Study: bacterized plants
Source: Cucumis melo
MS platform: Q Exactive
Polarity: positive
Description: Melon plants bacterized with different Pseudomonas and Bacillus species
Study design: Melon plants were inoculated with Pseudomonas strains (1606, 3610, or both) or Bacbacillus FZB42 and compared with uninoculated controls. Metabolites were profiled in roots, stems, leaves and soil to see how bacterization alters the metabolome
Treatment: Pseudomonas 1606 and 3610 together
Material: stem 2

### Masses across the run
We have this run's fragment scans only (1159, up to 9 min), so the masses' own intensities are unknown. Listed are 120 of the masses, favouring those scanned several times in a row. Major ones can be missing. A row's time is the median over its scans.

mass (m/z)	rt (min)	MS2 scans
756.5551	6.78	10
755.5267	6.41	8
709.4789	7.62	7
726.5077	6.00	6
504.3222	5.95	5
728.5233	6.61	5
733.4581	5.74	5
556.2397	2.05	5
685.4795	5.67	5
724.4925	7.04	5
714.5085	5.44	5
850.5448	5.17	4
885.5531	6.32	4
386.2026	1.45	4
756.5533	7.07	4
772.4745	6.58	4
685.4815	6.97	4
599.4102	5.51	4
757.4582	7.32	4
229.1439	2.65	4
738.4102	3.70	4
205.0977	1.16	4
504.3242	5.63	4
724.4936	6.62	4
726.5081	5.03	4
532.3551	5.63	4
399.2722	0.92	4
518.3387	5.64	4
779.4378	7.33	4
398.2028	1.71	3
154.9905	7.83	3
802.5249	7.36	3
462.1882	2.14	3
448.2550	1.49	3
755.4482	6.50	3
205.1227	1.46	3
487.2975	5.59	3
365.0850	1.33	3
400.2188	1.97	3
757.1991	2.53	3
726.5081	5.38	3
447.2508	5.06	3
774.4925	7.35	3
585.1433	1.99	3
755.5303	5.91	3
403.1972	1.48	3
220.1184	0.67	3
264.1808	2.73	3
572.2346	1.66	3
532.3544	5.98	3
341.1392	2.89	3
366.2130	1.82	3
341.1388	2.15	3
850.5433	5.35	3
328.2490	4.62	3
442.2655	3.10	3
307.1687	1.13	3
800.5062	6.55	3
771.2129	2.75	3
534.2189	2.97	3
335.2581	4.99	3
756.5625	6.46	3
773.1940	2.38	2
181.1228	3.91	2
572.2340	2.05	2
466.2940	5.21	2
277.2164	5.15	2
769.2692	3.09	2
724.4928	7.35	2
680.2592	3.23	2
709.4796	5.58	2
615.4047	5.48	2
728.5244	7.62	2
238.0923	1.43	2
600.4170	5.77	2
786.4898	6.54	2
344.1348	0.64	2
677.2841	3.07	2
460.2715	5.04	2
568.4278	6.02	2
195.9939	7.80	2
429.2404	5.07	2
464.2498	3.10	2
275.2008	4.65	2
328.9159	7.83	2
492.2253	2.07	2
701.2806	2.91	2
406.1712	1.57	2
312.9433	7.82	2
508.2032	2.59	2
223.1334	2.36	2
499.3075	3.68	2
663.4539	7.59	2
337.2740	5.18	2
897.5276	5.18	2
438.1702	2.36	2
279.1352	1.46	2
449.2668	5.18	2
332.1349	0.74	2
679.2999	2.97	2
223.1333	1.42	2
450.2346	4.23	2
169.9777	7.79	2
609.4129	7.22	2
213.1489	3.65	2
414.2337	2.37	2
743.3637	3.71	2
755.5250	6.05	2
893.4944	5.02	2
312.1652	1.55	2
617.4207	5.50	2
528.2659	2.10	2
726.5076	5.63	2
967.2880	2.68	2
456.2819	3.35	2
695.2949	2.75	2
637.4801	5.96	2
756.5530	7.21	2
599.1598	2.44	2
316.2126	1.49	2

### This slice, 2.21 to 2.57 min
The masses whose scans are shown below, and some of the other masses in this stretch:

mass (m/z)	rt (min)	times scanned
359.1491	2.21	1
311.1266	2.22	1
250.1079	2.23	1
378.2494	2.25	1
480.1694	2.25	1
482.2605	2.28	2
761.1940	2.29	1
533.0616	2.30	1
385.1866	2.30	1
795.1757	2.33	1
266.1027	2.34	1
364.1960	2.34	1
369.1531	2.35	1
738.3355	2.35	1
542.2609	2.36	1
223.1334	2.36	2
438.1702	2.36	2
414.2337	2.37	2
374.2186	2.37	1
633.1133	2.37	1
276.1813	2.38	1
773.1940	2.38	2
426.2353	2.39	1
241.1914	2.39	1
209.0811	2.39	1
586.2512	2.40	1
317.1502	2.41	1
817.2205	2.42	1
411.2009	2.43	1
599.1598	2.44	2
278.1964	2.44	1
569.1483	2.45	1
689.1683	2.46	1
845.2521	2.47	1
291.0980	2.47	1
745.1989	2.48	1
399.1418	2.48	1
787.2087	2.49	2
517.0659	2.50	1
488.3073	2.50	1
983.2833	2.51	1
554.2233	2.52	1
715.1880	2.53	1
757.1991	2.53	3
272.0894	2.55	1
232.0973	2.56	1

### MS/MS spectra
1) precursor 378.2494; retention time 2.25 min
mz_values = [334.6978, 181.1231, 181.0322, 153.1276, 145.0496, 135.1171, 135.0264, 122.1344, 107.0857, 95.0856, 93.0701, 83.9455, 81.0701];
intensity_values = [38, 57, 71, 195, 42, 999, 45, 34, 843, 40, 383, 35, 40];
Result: Likely formula C18H32O7 ([M+NH4]+, ion C18H36NO7+).
Annotated peaks:
- 181.1231 C11H17O2+
- 153.1276 C10H17O+
- 145.0496 C6H9O4+
- 135.1171 C10H15+
- 107.0857 C8H11+
- 93.0701 C7H9+
- 81.0701 C6H9+

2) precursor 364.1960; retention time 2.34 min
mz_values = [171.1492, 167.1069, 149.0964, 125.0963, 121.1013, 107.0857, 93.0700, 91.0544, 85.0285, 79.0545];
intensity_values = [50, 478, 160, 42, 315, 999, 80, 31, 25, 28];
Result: Likely formula C16H26O8 ([M+NH4]+, ion C16H30NO8+).
Annotated peaks:
- 167.1069 C10H15O2+
- 149.0964 C10H13O+
- 125.0963 C8H13O+
- 121.1013 C9H13+
- 107.0857 C8H11+
- 93.0700 C7H9+

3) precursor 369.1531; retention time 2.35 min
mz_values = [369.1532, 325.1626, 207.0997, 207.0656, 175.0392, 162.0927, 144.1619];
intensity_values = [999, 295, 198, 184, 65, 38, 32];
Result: Likely formula C16H26O8 ([M+Na]+, ion C16H26NaO8+). This ion alone may not settle the call.
Annotated peaks:
- 369.1532 C16H26NaO8+ (precursor)
- 325.1626 C15H26NaO6+
- 207.0997 C10H16NaO3+
- 175.0392 C10H7O3+

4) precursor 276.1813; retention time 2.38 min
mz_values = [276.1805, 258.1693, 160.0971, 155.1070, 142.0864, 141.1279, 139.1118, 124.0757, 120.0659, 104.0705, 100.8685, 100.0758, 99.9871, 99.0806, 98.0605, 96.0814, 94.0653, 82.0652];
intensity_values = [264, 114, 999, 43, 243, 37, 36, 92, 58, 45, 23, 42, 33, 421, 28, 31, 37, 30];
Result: Likely formula C13H25NO5 ([M+H]+, ion C13H26NO5+).
Annotated peaks:
- 276.1805 C13H26NO5+ (precursor)
- 160.0971 C7H14NO3+
- 155.1070 C9H15O2+
- 142.0864 C7H12NO2+
- 124.0757 C7H10NO+
- 120.0659 C4H10NO3+
- 104.0705 C4H10NO2+
- 100.0758 C5H10NO+
- 99.0806 C6H11O+

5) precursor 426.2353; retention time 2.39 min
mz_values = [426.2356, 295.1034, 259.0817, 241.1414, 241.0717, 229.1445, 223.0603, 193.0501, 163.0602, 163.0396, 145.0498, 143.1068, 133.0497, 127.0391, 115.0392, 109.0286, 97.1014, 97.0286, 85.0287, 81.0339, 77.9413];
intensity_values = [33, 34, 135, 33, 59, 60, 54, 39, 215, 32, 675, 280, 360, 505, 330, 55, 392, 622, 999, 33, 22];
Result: Likely formula C18H32O10 ([M+NH4]+, ion C18H36NO10+).
Annotated peaks:
- 426.2356 C18H36NO10+ (precursor)
- 229.1445 C12H21O4+
- 223.0603 C11H11O5+
- 163.0602 C6H11O5+
- 145.0498 C6H9O4+
- 143.1068 C8H15O2+
- 133.0497 C5H9O4+
- 127.0391 C6H7O3+
- 115.0392 C5H7O3+
- 109.0286 C6H5O2+
- 97.1014 C7H13+
- 97.0286 C5H5O2+
- 85.0287 C4H5O2+

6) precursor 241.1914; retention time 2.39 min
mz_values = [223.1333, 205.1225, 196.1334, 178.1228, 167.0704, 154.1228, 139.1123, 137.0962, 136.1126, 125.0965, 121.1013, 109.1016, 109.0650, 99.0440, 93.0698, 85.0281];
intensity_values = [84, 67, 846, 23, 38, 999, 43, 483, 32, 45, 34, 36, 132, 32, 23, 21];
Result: Likely formula C13H24N2O2 ([M+H]+, ion C13H25N2O2+).
Annotated peaks:
- 196.1334 C11H18NO2+
- 154.1228 C9H16NO+
- 139.1123 C9H15O+
- 137.0962 C9H13O+
- 125.0965 C8H13O+
- 109.0650 C7H9O+

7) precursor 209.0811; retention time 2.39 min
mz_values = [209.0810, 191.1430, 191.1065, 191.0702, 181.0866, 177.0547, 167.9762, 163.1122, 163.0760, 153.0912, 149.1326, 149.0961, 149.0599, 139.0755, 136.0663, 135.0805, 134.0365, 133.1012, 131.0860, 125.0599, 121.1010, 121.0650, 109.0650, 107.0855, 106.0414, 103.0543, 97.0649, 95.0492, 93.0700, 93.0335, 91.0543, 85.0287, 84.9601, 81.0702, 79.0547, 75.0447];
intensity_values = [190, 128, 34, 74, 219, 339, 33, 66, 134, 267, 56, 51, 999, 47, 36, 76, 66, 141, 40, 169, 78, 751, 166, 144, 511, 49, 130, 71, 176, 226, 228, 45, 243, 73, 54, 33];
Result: Ion formula C11H13O4+; adduct and structure open.
Annotated peaks:
- 209.0810 C11H13O4+ (precursor)
- 191.0702 C11H11O3+
- 181.0866 C10H13O3+
- 177.0547 C10H9O3+
- 163.0760 C10H11O2+
- 153.0912 C9H13O2+
- 149.0599 C9H9O2+
- 139.0755 C8H11O2+
- 135.0805 C9H11O+
- 125.0599 C7H9O2+
- 121.1010 C9H13+
- 121.0650 C8H9O+
- 109.0650 C7H9O+
- 107.0855 C8H11+
- 106.0414 C7H6O+•
- 103.0543 C8H7+
- 97.0649 C6H9O+
- 95.0492 C6H7O+
- 93.0700 C7H9+
- 93.0335 C6H5O+
- 91.0543 C7H7+
- 85.0287 C4H5O2+
- 81.0702 C6H9+
- 79.0547 C6H7+

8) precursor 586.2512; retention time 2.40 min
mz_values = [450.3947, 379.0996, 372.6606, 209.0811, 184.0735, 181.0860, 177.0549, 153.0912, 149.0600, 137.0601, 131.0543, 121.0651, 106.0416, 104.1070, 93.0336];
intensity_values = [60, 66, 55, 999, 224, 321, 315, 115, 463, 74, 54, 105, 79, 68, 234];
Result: Tentatively Citrusin B, COc1cc(C(O)C(CO)Oc2c(OC)cc(C=CCO)cc2OC)ccc1OC1OC(CO)C(O)C(O)C1O or a related isomer (C27H36O13, [M+NH4]+).
Candidates for C27H36O13 [M+NH4]+, with the chance of each:
- Citrusin B, COc1cc(C(O)C(CO)Oc2c(OC)cc(C=CCO)cc2OC)ccc1OC1OC(CO)C(O)C(O)C1O (0.30)
- Guaiacylglycerol beta-sinapyl ether 7-O-glucoside, COc1cc(C(OC2OC(CO)C(O)C(O)C2O)C(CO)Oc2c(OC)cc(C=CCO)cc2OC)ccc1O (0.11)
- COc1cc(C(O)C(CO)Oc2c(OC)cc(C=CCOC3OC(CO)C(O)C(O)C3O)cc2OC)ccc1O (0.03)
- not listed (0.56)
Annotated peaks:
- 209.0811 C11H13O4+
- 181.0860 C10H13O3+
- 177.0549 C10H9O3+
- 153.0912 C9H13O2+
- 149.0600 C9H9O2+
- 137.0601 C8H9O2+
- 121.0651 C8H9O+
- 93.0336 C6H5O+

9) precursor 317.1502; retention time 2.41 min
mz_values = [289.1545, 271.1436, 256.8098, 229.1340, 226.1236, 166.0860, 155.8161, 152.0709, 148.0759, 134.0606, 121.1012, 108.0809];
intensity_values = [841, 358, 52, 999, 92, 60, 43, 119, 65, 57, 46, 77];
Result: Ion formula C17H21N2O4+; adduct and structure open.
Annotated peaks:
- 289.1545 C16H21N2O3+
- 271.1436 C16H19N2O2+
- 229.1340 C14H17N2O+
- 226.1236 C15H16NO+
- 166.0860 C9H12NO2+
- 152.0709 C8H10NO2+
- 148.0759 C9H10NO+
- 134.0606 C8H8NO+
- 121.1012 C9H13+
- 108.0809 C7H10N+

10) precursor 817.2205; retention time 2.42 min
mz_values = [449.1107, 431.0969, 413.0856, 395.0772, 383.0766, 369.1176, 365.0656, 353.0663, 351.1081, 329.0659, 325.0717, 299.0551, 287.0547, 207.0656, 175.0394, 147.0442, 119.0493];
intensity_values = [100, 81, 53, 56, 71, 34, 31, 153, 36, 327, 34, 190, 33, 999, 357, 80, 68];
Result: Tentatively 7-O-(6-sinapoylglucosyl)isoorientin, COc1cc(C=CC(=O)OCC2OC(Oc3cc4oc(-c5ccc(O)c(O)c5)cc(=O)c4c(O)c3C3OC(CO)C(O)C(O)C3O)C(O)C(O)C2O)cc(OC)c1O or a related isomer (C38H40O20, [M+H]+). Likely class: Flavonoids.
Candidates for C38H40O20 [M+H]+, with the chance of each:
- 7-O-(6-sinapoylglucosyl)isoorientin, COc1cc(C=CC(=O)OCC2OC(Oc3cc4oc(-c5ccc(O)c(O)c5)cc(=O)c4c(O)c3C3OC(CO)C(O)C(O)C3O)C(O)C(O)C2O)cc(OC)c1O (0.27)
- not listed (0.73)
Annotated peaks:
- 431.0969 C21H19O10+
- 395.0772 C21H15O8+
- 383.0766 C20H15O8+
- 353.0663 C19H13O7+
- 329.0659 C17H13O7+
- 299.0551 C16H11O6+
- 207.0656 C11H11O4+
- 175.0394 C10H7O3+
- 147.0442 C9H7O2+
- 119.0493 C8H7O+

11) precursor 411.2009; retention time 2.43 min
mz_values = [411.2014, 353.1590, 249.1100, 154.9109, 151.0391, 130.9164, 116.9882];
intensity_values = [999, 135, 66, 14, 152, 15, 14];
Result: Tentative composition C19H32NaO8+.
Annotated peaks:
- 411.2014 C19H32NaO8+ (precursor)
- 249.1100 C12H18NaO4+
- 151.0391 C8H7O3+

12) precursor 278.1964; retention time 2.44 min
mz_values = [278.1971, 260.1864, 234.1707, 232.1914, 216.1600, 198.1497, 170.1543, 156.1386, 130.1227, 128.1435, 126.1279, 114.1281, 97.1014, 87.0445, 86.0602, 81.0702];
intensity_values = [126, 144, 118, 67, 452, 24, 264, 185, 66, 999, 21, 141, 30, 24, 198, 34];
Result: Likely formula C13H27NO5 ([M+H]+, ion C13H28NO5+).
Annotated peaks:
- 278.1971 C13H28NO5+ (precursor)
- 260.1864 C13H26NO4+
- 234.1707 C11H24NO4+
- 232.1914 C12H26NO3+
- 216.1600 C11H22NO3+
- 170.1543 C10H20NO+
- 156.1386 C9H18NO+
- 130.1227 C7H16NO+
- 128.1435 C8H18N+
- 114.1281 C7H16N+
- 86.0602 C4H8NO+

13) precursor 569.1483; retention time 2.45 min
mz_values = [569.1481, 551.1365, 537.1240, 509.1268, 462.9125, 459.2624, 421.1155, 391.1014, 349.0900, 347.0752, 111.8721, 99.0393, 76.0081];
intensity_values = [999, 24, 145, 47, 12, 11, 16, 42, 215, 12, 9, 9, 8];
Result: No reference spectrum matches. Ranked ion formulas (unconfirmed): C18H34O18P+, score 0.49; C23H30NaO15+, score 0.48. Losses from the precursor: H2O to 551.1365, C2H4O2 to 509.1268.

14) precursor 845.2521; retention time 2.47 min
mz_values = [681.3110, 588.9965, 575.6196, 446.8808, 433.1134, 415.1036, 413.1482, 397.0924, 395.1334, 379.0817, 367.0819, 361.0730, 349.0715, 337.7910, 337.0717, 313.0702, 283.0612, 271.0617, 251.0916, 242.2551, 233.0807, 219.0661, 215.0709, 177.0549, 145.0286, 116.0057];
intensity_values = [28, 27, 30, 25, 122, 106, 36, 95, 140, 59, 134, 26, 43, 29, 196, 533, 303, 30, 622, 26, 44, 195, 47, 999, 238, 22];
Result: Ion formula C40H45O20+; adduct and structure open. Likely class: Flavonoids.
Annotated peaks:
- 433.1134 C21H21O10+
- 415.1036 C21H19O9+
- 397.0924 C21H17O8+
- 395.1334 C19H23O9+
- 379.0817 C21H15O7+
- 367.0819 C20H15O7+
- 349.0715 C20H13O6+
- 337.0717 C19H13O6+
- 313.0702 C17H13O6+
- 283.0612 C16H11O5+
- 251.0916 C13H15O5+
- 233.0807 C13H13O4+
- 219.0661 C12H11O4+
- 215.0709 C13H11O3+
- 177.0549 C10H9O3+
- 145.0286 C9H5O2+

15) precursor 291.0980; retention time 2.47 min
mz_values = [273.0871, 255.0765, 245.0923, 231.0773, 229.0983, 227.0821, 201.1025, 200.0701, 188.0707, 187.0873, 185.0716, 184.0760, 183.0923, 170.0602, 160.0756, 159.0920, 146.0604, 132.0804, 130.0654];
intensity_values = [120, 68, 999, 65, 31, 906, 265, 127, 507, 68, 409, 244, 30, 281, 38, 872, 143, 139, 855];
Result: [M+H]+ of C14H14N2O5; best candidate, uncertain: Malonyltryptophan, O=C(O)CC(=O)NC(Cc1c[nH]c2ccccc12)C(=O)O. Likely class: Carboxylic acids and derivatives.
Candidates for C14H14N2O5 [M+H]+, with the chance of each:
- Malonyltryptophan, O=C(O)CC(=O)NC(Cc1c[nH]c2ccccc12)C(=O)O (0.68)
- not listed (0.32)
Annotated peaks:
- 273.0871 C14H13N2O4+
- 255.0765 C14H11N2O3+
- 245.0923 C13H13N2O3+
- 231.0773 C12H11N2O3+
- 227.0821 C13H11N2O2+
- 201.1025 C12H13N2O+
- 200.0701 C12H10NO2+
- 188.0707 C11H10NO2+
- 187.0873 C11H11N2O+
- 185.0716 C11H9N2O+
- 184.0760 C12H10NO+
- 170.0602 C11H8NO+
- 159.0920 C10H11N2+
- 146.0604 C9H8NO+
- 132.0804 C9H10N+
- 130.0654 C9H8N+

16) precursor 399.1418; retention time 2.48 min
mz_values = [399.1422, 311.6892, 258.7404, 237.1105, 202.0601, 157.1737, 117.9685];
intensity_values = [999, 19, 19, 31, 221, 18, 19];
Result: Tentative composition C20H24NaO7+.
Annotated peaks:
- 399.1422 C20H24NaO7+ (precursor)
- 237.1105 C11H18NaO4+
- 202.0601 C10H11NaO3+•

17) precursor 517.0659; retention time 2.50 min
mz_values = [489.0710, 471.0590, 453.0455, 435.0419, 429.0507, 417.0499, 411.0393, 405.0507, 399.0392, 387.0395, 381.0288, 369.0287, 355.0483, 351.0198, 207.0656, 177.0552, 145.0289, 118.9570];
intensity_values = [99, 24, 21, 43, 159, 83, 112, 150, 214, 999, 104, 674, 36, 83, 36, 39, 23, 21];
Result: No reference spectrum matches. Ranked ion formulas (unconfirmed): C14H22NaO19+, score 0.72. Top candidate: [M+Na]+ of C14H22O19. Assuming C14H22NaO19+: peaks explained: 489.0710 C13H22NaO18+, 417.0499 C10H18NaO16+, 411.0393 C11H16NaO15+, 405.0507 C11H17O16+, 399.0392 C10H16NaO15+, 387.0395 C9H16NaO15+, 381.0288 C10H14NaO14+, 369.0287 C9H14NaO14+, 351.0198 C11H11O13+.

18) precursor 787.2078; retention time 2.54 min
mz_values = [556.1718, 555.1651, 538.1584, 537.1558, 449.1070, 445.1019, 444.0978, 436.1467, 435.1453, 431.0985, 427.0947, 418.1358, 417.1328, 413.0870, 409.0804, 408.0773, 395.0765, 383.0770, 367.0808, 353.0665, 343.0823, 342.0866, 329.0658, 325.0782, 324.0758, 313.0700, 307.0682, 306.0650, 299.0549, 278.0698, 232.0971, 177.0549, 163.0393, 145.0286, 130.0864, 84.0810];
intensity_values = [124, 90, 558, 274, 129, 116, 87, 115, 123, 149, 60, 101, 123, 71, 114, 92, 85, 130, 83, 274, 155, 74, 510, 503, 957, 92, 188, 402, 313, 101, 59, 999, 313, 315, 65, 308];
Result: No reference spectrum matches. No confident formula. Small ions: 130.0864 C6H12NO2+, 84.0810 C5H10N+.

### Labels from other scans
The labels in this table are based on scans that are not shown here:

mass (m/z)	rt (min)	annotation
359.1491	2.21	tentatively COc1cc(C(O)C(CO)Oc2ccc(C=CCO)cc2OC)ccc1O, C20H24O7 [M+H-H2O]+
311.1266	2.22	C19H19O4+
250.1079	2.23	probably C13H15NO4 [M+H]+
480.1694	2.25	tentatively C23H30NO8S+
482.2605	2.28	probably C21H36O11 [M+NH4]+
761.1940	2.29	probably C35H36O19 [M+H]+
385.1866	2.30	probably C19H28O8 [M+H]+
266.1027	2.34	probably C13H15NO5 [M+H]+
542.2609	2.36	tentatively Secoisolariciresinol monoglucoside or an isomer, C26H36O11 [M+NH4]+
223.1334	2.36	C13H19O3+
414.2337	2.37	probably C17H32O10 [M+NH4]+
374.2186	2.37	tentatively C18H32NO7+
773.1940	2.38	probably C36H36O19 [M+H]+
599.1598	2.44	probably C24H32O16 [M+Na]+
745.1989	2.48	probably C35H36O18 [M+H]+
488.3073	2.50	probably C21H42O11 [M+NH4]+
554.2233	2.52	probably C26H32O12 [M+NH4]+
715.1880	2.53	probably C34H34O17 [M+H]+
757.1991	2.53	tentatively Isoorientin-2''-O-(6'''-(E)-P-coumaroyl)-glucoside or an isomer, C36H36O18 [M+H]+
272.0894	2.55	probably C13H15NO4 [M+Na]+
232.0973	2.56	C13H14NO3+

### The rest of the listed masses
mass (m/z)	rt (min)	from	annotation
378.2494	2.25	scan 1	probably C18H32O7 [M+NH4]+
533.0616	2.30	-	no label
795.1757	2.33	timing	probably [M+Na]+ of the molecule that gives 773.1940 (C36H36O19)
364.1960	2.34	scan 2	probably C16H26O8 [M+NH4]+
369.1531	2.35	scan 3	probably C16H26O8 [M+Na]+
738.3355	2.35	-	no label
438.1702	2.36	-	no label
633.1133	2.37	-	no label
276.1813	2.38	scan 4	probably C13H25NO5 [M+H]+
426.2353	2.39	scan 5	probably C18H32O10 [M+NH4]+
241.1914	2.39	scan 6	probably C13H24N2O2 [M+H]+
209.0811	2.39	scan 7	C11H13O4+
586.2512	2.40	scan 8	tentatively Citrusin B or an isomer, C27H36O13 [M+NH4]+
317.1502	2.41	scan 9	C17H21N2O4+
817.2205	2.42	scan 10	tentatively 7-O-(6-sinapoylglucosyl)isoorientin or an isomer, C38H40O20 [M+H]+
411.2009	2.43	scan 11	tentatively C19H32NaO8+
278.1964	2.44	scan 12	probably C13H27NO5 [M+H]+
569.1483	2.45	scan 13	no label
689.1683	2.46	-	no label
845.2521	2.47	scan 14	C40H45O20+
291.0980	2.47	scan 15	tentatively Malonyltryptophan, C14H14N2O5 [M+H]+
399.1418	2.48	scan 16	tentatively C20H24NaO7+
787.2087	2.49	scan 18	no label
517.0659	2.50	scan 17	no label
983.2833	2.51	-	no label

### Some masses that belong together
- At 2.38 min, 2 masses probably come from one molecule, C36H36O19: 773.1940 [M+H]+ and 795.1757 [M+Na]+.